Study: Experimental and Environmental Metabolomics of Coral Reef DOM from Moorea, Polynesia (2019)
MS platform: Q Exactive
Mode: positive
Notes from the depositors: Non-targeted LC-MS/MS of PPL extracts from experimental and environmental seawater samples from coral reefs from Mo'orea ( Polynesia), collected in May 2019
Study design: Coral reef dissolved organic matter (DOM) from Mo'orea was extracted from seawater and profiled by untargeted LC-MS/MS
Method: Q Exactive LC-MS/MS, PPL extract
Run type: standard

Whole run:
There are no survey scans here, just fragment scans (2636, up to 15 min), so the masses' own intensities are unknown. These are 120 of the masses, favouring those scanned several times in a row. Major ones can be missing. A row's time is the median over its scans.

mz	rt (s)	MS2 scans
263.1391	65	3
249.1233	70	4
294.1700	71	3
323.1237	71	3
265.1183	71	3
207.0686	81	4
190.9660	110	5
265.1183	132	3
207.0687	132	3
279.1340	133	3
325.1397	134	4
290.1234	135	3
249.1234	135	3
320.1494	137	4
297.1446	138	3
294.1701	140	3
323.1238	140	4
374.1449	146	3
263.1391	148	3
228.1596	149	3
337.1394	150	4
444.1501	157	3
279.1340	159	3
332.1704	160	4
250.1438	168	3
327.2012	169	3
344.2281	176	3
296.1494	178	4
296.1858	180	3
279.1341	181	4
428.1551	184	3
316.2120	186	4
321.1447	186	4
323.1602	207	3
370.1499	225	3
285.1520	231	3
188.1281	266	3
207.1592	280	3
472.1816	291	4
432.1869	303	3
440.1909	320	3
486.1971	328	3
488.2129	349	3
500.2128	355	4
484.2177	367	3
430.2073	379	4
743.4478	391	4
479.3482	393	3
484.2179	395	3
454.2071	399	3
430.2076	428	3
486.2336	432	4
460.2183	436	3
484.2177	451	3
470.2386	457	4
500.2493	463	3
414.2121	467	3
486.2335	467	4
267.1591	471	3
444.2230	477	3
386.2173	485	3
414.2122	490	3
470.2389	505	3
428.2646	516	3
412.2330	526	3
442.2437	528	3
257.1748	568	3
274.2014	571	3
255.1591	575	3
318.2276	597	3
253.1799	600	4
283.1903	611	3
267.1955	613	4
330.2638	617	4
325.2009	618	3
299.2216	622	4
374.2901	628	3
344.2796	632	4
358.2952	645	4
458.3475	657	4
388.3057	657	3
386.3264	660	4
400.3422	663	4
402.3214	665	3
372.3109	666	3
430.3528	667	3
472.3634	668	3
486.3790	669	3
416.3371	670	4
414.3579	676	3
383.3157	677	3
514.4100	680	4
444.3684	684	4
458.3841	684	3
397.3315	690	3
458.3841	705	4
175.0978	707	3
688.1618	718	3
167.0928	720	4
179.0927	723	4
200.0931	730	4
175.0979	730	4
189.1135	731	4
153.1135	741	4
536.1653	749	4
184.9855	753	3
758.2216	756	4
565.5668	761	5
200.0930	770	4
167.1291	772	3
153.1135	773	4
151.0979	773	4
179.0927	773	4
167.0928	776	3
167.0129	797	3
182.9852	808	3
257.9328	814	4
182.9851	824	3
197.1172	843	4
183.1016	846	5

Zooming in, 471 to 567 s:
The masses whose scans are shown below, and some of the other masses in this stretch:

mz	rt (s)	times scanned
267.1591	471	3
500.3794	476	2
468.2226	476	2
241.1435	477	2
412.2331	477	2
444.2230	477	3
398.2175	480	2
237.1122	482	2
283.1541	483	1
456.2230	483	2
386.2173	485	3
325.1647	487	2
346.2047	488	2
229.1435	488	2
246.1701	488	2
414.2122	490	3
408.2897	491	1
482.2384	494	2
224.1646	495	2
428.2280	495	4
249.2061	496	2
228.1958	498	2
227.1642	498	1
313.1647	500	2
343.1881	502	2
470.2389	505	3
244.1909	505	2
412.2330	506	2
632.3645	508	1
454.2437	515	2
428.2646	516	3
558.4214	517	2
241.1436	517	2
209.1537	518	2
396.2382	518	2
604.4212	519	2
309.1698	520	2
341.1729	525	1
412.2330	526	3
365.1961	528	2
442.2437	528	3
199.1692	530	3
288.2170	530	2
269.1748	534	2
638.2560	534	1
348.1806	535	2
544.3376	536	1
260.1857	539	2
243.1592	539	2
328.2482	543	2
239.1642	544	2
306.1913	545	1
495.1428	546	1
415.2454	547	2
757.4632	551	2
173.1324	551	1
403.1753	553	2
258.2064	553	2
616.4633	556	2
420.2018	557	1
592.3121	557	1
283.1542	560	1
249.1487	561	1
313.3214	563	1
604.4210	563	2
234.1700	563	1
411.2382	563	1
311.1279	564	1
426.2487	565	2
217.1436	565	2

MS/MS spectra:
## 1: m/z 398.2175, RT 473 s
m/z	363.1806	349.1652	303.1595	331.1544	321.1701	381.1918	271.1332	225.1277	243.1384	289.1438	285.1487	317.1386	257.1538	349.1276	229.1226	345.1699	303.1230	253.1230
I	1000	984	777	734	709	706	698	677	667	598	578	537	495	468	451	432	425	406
Ion C20H32NO7+, likely [M+NH4]+ of C20H28O7; structure open.
Fragment ions: 381.1918: C20H29O7+; 363.1806: C20H27O6+; 349.1652: C19H25O6+; 345.1699: C20H25O5+; 331.1544: C19H23O5+; 321.1701: C18H25O5+; 317.1386: C18H21O5+; 303.1595: C18H23O4+; 303.1230: C17H19O5+; 289.1438: C17H21O4+; 285.1487: C18H21O3+; 271.1332: C17H19O3+; 257.1538: C17H21O2+; 253.1230: C17H17O2+

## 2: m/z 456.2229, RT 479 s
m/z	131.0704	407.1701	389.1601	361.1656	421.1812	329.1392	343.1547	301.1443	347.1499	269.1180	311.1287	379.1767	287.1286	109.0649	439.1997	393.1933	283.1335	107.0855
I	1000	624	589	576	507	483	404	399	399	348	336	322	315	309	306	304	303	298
Ion C22H34NO9+, likely [M+NH4]+ of C22H30O9; structure open.
Fragment ions: 407.1701: C21H27O8+; 389.1601: C21H25O7+; 361.1656: C20H25O6+; 347.1499: C19H23O6+; 343.1547: C20H23O5+; 329.1392: C19H21O5+; 311.1287: C19H19O4+; 131.0704: C6H11O3+; 109.0649: C7H9O+; 107.0855: C8H11+

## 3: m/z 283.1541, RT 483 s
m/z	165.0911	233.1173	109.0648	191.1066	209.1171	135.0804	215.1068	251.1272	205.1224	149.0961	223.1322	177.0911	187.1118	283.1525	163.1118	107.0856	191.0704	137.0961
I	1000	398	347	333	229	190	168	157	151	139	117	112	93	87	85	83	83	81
Composition C15H23O5+; not identified further.
Fragment ions: 283.1525: C15H23O5+ (precursor); 251.1272: C14H19O4+; 233.1173: C14H17O3+; 223.1322: C13H19O3+; 215.1068: C14H15O2+; 209.1171: C12H17O3+; 205.1224: C13H17O2+; 191.1066: C12H15O2+; 187.1118: C13H15O+; 177.0911: C11H13O2+; 165.0911: C10H13O2+; 163.1118: C11H15O+; 149.0961: C10H13O+; 137.0961: C9H13O+; 135.0804: C9H11O+; 109.0648: C7H9O+; 107.0856: C8H11+

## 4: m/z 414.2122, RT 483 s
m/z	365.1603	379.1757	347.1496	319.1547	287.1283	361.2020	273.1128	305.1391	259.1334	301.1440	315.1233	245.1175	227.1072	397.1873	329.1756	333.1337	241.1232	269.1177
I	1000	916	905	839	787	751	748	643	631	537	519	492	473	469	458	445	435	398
Ion C20H32NO8+, likely [M+NH4]+ of C20H28O8; structure open.
Fragment ions: 379.1757: C20H27O7+; 365.1603: C19H25O7+; 347.1496: C19H23O6+; 333.1337: C18H21O6+; 319.1547: C18H23O5+; 315.1233: C18H19O5+; 305.1391: C17H21O5+; 301.1440: C18H21O4+; 287.1283: C17H19O4+; 269.1177: C17H17O3+; 227.1072: C15H15O2+

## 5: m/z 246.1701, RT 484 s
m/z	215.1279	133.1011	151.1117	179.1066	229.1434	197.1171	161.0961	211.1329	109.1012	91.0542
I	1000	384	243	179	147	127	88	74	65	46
Composition C12H24NO4+; not identified further.
Fragment ions: 229.1434: C12H21O4+; 215.1279: C11H19O4+; 211.1329: C12H19O3+; 197.1171: C11H17O3+; 179.1066: C11H15O2+; 161.0961: C11H13O+; 151.1117: C10H15O+; 133.1011: C10H13+; 109.1012: C8H13+; 91.0542: C7H7+

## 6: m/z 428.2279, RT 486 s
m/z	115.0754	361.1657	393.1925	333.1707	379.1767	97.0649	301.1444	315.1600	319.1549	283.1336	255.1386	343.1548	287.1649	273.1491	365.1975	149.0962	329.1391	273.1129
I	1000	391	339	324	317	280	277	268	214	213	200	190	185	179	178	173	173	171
Ion C21H34NO8+, likely [M+NH4]+ of C21H30O8; structure open.
Fragment ions: 361.1657: C20H25O6+; 343.1548: C20H23O5+; 333.1707: C19H25O5+; 329.1391: C19H21O5+; 319.1549: C18H23O5+; 315.1600: C19H23O4+; 301.1444: C18H21O4+; 287.1649: C18H23O3+; 283.1336: C18H19O3+; 149.0962: C10H13O+; 115.0754: C6H11O2+; 97.0649: C6H9O+

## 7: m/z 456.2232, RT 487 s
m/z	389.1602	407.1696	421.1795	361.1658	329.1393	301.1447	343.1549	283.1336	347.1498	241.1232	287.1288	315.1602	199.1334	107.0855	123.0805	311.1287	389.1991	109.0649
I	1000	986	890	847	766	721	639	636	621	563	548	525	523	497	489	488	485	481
Ion C22H34NO9+, likely [M+NH4]+ of C22H30O9; structure open.
Fragment ions: 407.1696: C21H27O8+; 389.1602: C21H25O7+; 361.1658: C20H25O6+; 347.1498: C19H23O6+; 343.1549: C20H23O5+; 329.1393: C19H21O5+; 315.1602: C19H23O4+; 311.1287: C19H19O4+; 241.1232: C16H17O2+; 199.1334: C11H19O3+; 123.0805: C8H11O+; 109.0649: C7H9O+; 107.0855: C8H11+

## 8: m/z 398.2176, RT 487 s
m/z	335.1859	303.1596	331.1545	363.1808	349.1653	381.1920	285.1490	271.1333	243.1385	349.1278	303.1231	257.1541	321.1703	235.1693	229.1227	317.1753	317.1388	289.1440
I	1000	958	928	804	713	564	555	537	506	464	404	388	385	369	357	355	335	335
Ion C20H32NO7+, likely [M+NH4]+ of C20H28O7; structure open.
Fragment ions: 381.1920: C20H29O7+; 363.1808: C20H27O6+; 349.1653: C19H25O6+; 335.1859: C19H27O5+; 331.1545: C19H23O5+; 321.1703: C18H25O5+; 317.1753: C19H25O4+; 317.1388: C18H21O5+; 303.1596: C18H23O4+; 303.1231: C17H19O5+; 289.1440: C17H21O4+; 285.1490: C18H21O3+; 271.1333: C17H19O3+; 257.1541: C17H21O2+; 235.1693: C15H23O2+

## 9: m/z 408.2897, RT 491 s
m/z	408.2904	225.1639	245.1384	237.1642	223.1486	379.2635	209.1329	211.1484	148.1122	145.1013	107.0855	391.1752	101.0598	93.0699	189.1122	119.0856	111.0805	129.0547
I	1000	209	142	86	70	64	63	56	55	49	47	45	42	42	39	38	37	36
Ion formula probably C27H38NO2+.
Fragment ions: 408.2904: C27H38NO2+ (precursor); 379.2635: C26H35O2+; 237.1642: C18H21+; 225.1639: C17H21+; 223.1486: C17H19+; 211.1484: C16H19+; 209.1329: C16H17+; 148.1122: C10H14N+; 145.1013: C11H13+; 119.0856: C9H11+; 111.0805: C7H11O+; 107.0855: C8H11+; 101.0598: C5H9O2+; 93.0699: C7H9+

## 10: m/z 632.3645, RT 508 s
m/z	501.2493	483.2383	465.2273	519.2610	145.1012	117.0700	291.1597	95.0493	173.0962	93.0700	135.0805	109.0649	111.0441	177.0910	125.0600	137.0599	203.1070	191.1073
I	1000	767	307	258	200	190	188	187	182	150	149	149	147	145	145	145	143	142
Low-mass fragments fit 145.1012 C11H13+, 137.0599 C8H9O2+, 135.0805 C9H11O+, 125.0600 C7H9O2+, 117.0700 C9H9+, 111.0441 C6H7O2+, 109.0649 C7H9O+, 95.0493 C6H7O+, 93.0700 C7H9+.

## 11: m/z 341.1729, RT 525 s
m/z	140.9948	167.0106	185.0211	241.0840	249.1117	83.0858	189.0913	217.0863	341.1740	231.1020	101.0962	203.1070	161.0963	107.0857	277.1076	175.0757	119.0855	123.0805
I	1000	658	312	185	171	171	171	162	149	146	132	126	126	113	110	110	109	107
Ion formula probably C19H26NaO4+. This ion alone may not settle the call.
Fragment ions: 341.1740: C19H26NaO4+ (precursor); 249.1117: C14H17O4+; 241.0840: C13H14NaO3+; 231.1020: C14H15O3+; 217.0863: C13H13O3+; 203.1070: C13H15O2+; 189.0913: C12H13O2+; 185.0211: C9H6NaO3+; 175.0757: C11H11O2+; 161.0963: C11H13O+; 123.0805: C8H11O+; 119.0855: C9H11+; 107.0857: C8H11+; 101.0962: C6H13O+; 83.0858: C6H11+

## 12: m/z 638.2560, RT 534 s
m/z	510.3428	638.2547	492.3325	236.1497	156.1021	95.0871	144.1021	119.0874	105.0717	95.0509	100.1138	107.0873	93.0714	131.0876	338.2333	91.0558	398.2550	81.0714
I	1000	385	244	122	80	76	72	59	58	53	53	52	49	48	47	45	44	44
Low-mass fragments fit 156.1021 C8H14NO2+, 144.1021 C7H14NO2+.

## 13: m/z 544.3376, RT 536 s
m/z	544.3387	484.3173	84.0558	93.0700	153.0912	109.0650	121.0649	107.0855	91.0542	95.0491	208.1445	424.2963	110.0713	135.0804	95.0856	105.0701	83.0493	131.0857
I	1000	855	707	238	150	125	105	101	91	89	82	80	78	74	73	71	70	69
Ion C30H46N3O6+, likely [M+H]+ of C30H45N3O6; structure open.
Fragment ions: 544.3387: C30H46N3O6+ (precursor); 484.3173: C28H42N3O4+; 424.2963: C26H38N3O2+; 208.1445: C11H18N3O+; 153.0912: C9H13O2+; 135.0804: C9H11O+; 131.0857: C10H11+; 121.0649: C8H9O+; 110.0713: C5H8N3+; 109.0650: C7H9O+; 107.0855: C8H11+; 105.0701: C8H9+; 95.0856: C7H11+; 95.0491: C6H7O+; 93.0700: C7H9+; 91.0542: C7H7+; 84.0558: C3H6N3+; 83.0493: C5H7O+

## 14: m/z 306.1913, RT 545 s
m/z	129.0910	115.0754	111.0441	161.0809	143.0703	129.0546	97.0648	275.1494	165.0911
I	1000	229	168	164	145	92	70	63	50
[M+NH4]+ of C14H24O6; a weak lead is 6-O-(6-methoxy-6-oxohexyl) 1-O-methyl hexanedioate, COC(=O)CCCCCOC(=O)CCCCC(=O)OC or something close to it.
Structure candidates for C14H24O6 [M+NH4]+, most likely first: 27% 6-O-(6-methoxy-6-oxohexyl) 1-O-methyl hexanedioate, COC(=O)CCCCCOC(=O)CCCCC(=O)OC; 73% other
Fragment ions: 275.1494: C13H23O6+; 165.0911: C10H13O2+; 161.0809: C7H13O4+; 143.0703: C7H11O3+; 129.0910: C7H13O2+; 129.0546: C6H9O3+; 115.0754: C6H11O2+; 111.0441: C6H7O2+; 97.0648: C6H9O+

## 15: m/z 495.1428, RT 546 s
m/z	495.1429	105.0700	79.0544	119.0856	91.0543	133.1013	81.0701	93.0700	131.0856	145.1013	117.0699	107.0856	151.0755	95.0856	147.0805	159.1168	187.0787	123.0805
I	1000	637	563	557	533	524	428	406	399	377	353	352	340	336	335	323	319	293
Ion C25H28KO8+; neutral C25H28O8, RDBE 12; structure open.
Fragment ions: 495.1429: C25H28KO8+ (precursor); 159.1168: C12H15+; 151.0755: C9H11O2+; 147.0805: C10H11O+; 145.1013: C11H13+; 133.1013: C10H13+; 131.0856: C10H11+; 123.0805: C8H11O+; 119.0856: C9H11+; 117.0699: C9H9+; 107.0856: C8H11+; 105.0700: C8H9+; 95.0856: C7H11+; 93.0700: C7H9+; 91.0543: C7H7+; 81.0701: C6H9+; 79.0544: C6H7+

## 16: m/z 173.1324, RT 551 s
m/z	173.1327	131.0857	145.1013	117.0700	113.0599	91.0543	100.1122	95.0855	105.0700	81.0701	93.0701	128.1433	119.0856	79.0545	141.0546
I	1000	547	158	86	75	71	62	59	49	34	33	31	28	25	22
Composition C13H17+; not identified further.
Structure candidates for C13H18O [M+H-H2O]+, most likely first: 5% 10-tetracyclo[6.4.0.04,12.05,9]dodec-10-enylmethanol, OCC1=CC2C3CCC2C2CCC3C12; 5% 2,3,4,5,6,7,8,9-octahydro-1H-fluoren-9-ol, OC1C2=C(CCCC2)C2=C1CCCC2; 90% other
Fragment ions: 173.1327: C13H17+ (precursor); 145.1013: C11H13+; 131.0857: C10H11+; 119.0856: C9H11+; 117.0700: C9H9+; 105.0700: C8H9+; 95.0855: C7H11+; 93.0701: C7H9+; 91.0543: C7H7+; 81.0701: C6H9+; 79.0545: C6H7+

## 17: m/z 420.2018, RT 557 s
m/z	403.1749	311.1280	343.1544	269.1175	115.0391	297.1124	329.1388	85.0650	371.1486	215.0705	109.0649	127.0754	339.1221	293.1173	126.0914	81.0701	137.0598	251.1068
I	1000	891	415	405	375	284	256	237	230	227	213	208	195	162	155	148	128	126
Ion C22H30NO7+, likely [M+NH4]+ of C22H26O7; structure open.
Fragment ions: 403.1749: C22H27O7+; 371.1486: C21H23O6+; 343.1544: C20H23O5+; 339.1221: C20H19O5+; 329.1388: C19H21O5+; 311.1280: C19H19O4+; 293.1173: C19H17O3+; 269.1175: C17H17O3+; 215.0705: C13H11O3+; 137.0598: C8H9O2+; 127.0754: C7H11O2+; 115.0391: C5H7O3+; 109.0649: C7H9O+; 85.0650: C5H9O+; 81.0701: C6H9+

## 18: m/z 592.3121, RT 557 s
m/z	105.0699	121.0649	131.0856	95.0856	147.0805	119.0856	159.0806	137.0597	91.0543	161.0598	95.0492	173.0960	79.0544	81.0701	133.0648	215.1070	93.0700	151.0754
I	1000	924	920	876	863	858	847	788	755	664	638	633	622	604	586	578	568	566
Composition C31H46NO10+; not identified further.
Fragment ions: 215.1070: C14H15O2+; 173.0960: C12H13O+; 161.0598: C10H9O2+; 159.0806: C11H11O+; 151.0754: C9H11O2+; 147.0805: C10H11O+; 137.0597: C8H9O2+; 133.0648: C9H9O+; 131.0856: C10H11+; 121.0649: C8H9O+; 119.0856: C9H11+; 105.0699: C8H9+; 95.0856: C7H11+; 95.0492: C6H7O+; 93.0700: C7H9+; 91.0543: C7H7+; 81.0701: C6H9+; 79.0544: C6H7+

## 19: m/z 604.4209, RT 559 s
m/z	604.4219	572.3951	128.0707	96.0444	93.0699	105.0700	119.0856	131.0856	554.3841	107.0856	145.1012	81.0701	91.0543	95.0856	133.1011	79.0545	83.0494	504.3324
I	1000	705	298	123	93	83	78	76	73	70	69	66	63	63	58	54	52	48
Composition C35H58NO7+; not identified further.
Fragment ions: 604.4219: C35H58NO7+ (precursor); 572.3951: C34H54NO6+; 554.3841: C34H52NO5+; 504.3324: C29H46NO6+; 145.1012: C11H13+; 133.1011: C10H13+; 131.0856: C10H11+; 128.0707: C6H10NO2+; 119.0856: C9H11+; 107.0856: C8H11+; 105.0700: C8H9+; 96.0444: C5H6NO+; 95.0856: C7H11+; 93.0699: C7H9+; 91.0543: C7H7+; 83.0494: C5H7O+; 81.0701: C6H9+; 79.0545: C6H7+

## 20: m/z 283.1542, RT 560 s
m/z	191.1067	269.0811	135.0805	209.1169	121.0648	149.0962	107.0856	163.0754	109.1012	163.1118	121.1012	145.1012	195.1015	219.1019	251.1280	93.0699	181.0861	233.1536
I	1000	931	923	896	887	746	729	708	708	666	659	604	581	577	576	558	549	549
Ion C15H23O5+, likely [M+H]+ of C15H22O5; structure open.
Structure candidates for C15H22O5 [M+H]+, most likely first: 35% artemisinin, CC1CCC2C(C)C(=O)OC3OC4(C)CCC1C32OO4; 6% COC(=O)C(C)C1OC2(CCC(C)=CO2)C(=O)CC1C; 4% COC12OOC(C)(C)C=C1C(=O)C(C)(C)C(=O)C2(C)C; 55% other
Fragment ions: 251.1280: C14H19O4+; 219.1019: C13H15O3+; 209.1169: C12H17O3+; 195.1015: C11H15O3+; 191.1067: C12H15O2+; 181.0861: C10H13O3+; 163.1118: C11H15O+; 163.0754: C10H11O2+; 149.0962: C10H13O+; 145.1012: C11H13+; 135.0805: C9H11O+; 121.1012: C9H13+; 121.0648: C8H9O+; 109.1012: C8H13+; 107.0856: C8H11+; 93.0699: C7H9+

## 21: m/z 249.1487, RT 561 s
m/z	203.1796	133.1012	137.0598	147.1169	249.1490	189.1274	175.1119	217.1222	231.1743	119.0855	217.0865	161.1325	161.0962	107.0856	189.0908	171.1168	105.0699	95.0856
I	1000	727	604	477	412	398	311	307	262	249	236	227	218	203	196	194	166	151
Composition C15H21O3+; not identified further.
Fragment ions: 249.1490: C15H21O3+ (precursor); 217.1222: C14H17O2+; 189.1274: C13H17O+; 189.0908: C12H13O2+; 175.1119: C12H15O+; 171.1168: C13H15+; 161.1325: C12H17+; 161.0962: C11H13O+; 147.1169: C11H15+; 137.0598: C8H9O2+; 133.1012: C10H13+; 119.0855: C9H11+; 107.0856: C8H11+; 105.0699: C8H9+; 95.0856: C7H11+

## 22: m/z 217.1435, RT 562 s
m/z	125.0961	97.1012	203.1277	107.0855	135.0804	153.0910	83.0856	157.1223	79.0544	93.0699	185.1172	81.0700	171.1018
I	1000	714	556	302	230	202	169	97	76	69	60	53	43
[M+H]+ of C11H20O4, probably Dimethyl azelate, COC(=O)CCCCCCCC(=O)OC.
Structure candidates for C11H20O4 [M+H]+, most likely first: 71% Dimethyl azelate, COC(=O)CCCCCCCC(=O)OC; 4% 10-Methoxy-10-oxodecanoic acid, COC(=O)CCCCCCCCC(=O)O; 25% other
Fragment ions: 203.1277: C10H19O4+; 185.1172: C10H17O3+; 171.1018: C9H15O3+; 157.1223: C9H17O2+ from *CCCCCCCC(=O)OC; 153.0910: C9H13O2+; 135.0804: C9H11O+; 125.0961: C8H13O+; 107.0855: C8H11+; 97.1012: C7H13+; 93.0699: C7H9+; 83.0856: C6H11+; 81.0700: C6H9+; 79.0544: C6H7+

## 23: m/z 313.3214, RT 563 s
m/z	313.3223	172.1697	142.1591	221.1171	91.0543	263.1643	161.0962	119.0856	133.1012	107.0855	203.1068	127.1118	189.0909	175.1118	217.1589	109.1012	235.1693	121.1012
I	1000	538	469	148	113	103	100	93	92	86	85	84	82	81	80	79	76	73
Ion C19H41N2O+, likely [M+H]+ of C19H40N2O; structure open.
Fragment ions: 313.3223: C19H41N2O+ (precursor); 172.1697: C10H22NO+; 142.1591: C9H20N+; 133.1012: C10H13+; 127.1118: C8H15O+; 121.1012: C9H13+; 119.0856: C9H11+; 109.1012: C8H13+; 107.0855: C8H11+; 91.0543: C7H7+

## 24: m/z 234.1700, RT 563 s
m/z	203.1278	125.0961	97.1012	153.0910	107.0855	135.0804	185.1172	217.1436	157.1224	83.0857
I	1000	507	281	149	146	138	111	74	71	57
Comes out with scan 22, and together they fit one molecule, C11H20O4, as [M+H]+ there and [M+NH4]+ here. Tentatively Dimethyl azelate, COC(=O)CCCCCCCC(=O)OC (C11H20O4, [M+NH4]+).
Structure candidates for C11H20O4 [M+NH4]+, most likely first: 52% Dimethyl azelate, COC(=O)CCCCCCCC(=O)OC; 6% 10-Methoxy-10-oxodecanoic acid, COC(=O)CCCCCCCCC(=O)O; 42% other
Fragment ions: 217.1436: C11H21O4+; 203.1278: C10H19O4+; 185.1172: C10H17O3+; 157.1224: C9H17O2+; 153.0910: C9H13O2+; 135.0804: C9H11O+; 125.0961: C8H13O+; 107.0855: C8H11+; 97.1012: C7H13+; 83.0857: C6H11+

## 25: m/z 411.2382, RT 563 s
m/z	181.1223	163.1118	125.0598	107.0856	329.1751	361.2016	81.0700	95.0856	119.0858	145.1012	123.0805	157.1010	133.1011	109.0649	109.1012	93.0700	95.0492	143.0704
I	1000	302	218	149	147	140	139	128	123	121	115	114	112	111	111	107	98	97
Ion C22H35O7+, likely [M+H]+ of C22H34O7; structure open.
Fragment ions: 361.2016: C21H29O5+; 329.1751: C20H25O4+; 181.1223: C11H17O2+; 163.1118: C11H15O+; 157.1010: C12H13+; 145.1012: C11H13+; 143.0704: C7H11O3+; 133.1011: C10H13+; 125.0598: C7H9O2+; 123.0805: C8H11O+; 119.0858: C9H11+; 109.1012: C8H13+; 109.0649: C7H9O+; 107.0856: C8H11+; 95.0856: C7H11+; 95.0492: C6H7O+; 93.0700: C7H9+; 81.0700: C6H9+

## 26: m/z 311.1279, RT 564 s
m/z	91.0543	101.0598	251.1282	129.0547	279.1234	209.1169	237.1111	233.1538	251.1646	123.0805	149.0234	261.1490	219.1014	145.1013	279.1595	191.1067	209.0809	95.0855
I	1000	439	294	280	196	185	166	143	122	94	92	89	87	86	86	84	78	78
Composition C19H19O4+; not identified further.
Fragment ions: 219.1014: C13H15O3+; 209.0809: C11H13O4+; 191.1067: C12H15O2+; 149.0234: C8H5O3+; 145.1013: C11H13+; 129.0547: C6H9O3+; 123.0805: C8H11O+; 101.0598: C5H9O2+; 95.0855: C7H11+; 91.0543: C7H7+

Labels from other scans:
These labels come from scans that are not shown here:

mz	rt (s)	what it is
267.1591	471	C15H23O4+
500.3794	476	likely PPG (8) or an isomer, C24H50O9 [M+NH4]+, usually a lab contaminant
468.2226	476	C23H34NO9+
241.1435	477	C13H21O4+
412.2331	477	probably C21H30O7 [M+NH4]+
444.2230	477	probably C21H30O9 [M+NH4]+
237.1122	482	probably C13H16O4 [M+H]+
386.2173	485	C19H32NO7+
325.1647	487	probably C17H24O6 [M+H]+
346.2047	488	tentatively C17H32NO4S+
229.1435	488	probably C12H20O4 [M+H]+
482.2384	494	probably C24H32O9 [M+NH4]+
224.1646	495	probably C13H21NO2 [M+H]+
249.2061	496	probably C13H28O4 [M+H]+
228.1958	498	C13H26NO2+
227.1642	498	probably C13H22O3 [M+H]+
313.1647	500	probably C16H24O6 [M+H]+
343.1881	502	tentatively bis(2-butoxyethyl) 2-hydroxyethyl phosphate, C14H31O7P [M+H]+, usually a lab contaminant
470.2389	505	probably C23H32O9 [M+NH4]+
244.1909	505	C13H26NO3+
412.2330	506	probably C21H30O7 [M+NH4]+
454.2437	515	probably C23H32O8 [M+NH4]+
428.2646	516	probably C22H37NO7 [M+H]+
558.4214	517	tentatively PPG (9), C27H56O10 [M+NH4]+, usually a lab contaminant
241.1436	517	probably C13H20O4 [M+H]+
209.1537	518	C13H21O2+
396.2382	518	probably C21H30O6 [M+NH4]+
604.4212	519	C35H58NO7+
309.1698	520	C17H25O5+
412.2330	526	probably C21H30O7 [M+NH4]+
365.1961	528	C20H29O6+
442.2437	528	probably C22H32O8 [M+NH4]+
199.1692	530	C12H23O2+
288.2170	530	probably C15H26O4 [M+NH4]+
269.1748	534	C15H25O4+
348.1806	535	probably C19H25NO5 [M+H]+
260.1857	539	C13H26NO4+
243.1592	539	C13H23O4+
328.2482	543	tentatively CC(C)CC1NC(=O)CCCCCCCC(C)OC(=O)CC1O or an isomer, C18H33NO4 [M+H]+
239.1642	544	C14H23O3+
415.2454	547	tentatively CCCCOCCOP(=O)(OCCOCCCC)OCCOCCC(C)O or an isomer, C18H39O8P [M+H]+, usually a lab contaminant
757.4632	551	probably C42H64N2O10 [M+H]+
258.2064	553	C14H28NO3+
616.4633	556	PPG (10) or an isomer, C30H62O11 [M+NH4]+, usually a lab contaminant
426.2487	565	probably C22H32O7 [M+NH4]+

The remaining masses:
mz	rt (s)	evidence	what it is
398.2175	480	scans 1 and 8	probably C20H28O7 [M+NH4]+
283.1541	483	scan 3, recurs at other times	C15H23O5+ (perhaps background, or a peak's tail)
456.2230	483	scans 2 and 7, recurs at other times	probably C22H30O9 [M+NH4]+ (perhaps background, or a peak's tail)
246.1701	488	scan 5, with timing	probably [M+NH4]+ of the molecule that gives 229.1435 (C12H20O4)
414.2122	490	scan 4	probably C20H28O8 [M+NH4]+
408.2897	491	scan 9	tentatively C27H38NO2+
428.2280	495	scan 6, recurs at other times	probably C21H30O8 [M+NH4]+ (perhaps background, or a peak's tail)
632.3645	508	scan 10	not assigned
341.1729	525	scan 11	tentatively C19H26NaO4+
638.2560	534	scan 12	not assigned
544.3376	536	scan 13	probably C30H45N3O6 [M+H]+
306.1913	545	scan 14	tentatively 6-O-(6-methoxy-6-oxohexyl) 1-O-methyl hexanedioate or an isomer, C14H24O6 [M+NH4]+, usually a lab contaminant
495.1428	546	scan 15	C25H28KO8+
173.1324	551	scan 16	C13H17+
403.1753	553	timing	probably [M+H]+ of the molecule that gives 420.2018 (C22H26O7)
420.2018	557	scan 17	probably C22H26O7 [M+NH4]+
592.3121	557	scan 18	C31H46NO10+
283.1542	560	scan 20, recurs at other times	probably C15H22O5 [M+H]+ (perhaps background, or a peak's tail)
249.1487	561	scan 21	C15H21O3+
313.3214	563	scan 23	probably C19H40N2O [M+H]+
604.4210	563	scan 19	C35H58NO7+
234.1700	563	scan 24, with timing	probably [M+NH4]+ of the molecule that gives 217.1436 (likely Dimethyl azelate)
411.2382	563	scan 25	probably C22H34O7 [M+H]+
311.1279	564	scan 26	C19H19O4+
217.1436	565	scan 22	likely Dimethyl azelate, C11H20O4 [M+H]+

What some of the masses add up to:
- At 488 s, 2 masses probably come from one molecule, C12H20O4: 229.1435 [M+H]+ and 246.1701 [M+NH4]+.
- At 557 s, 2 masses probably come from one molecule, C22H26O7: 420.2018 [M+NH4]+ and 403.1753 [M+H]+.
- At 565 s, 2 masses probably come from one molecule, likely Dimethyl azelate (C11H20O4): 217.1436 [M+H]+ and 234.1700 [M+NH4]+.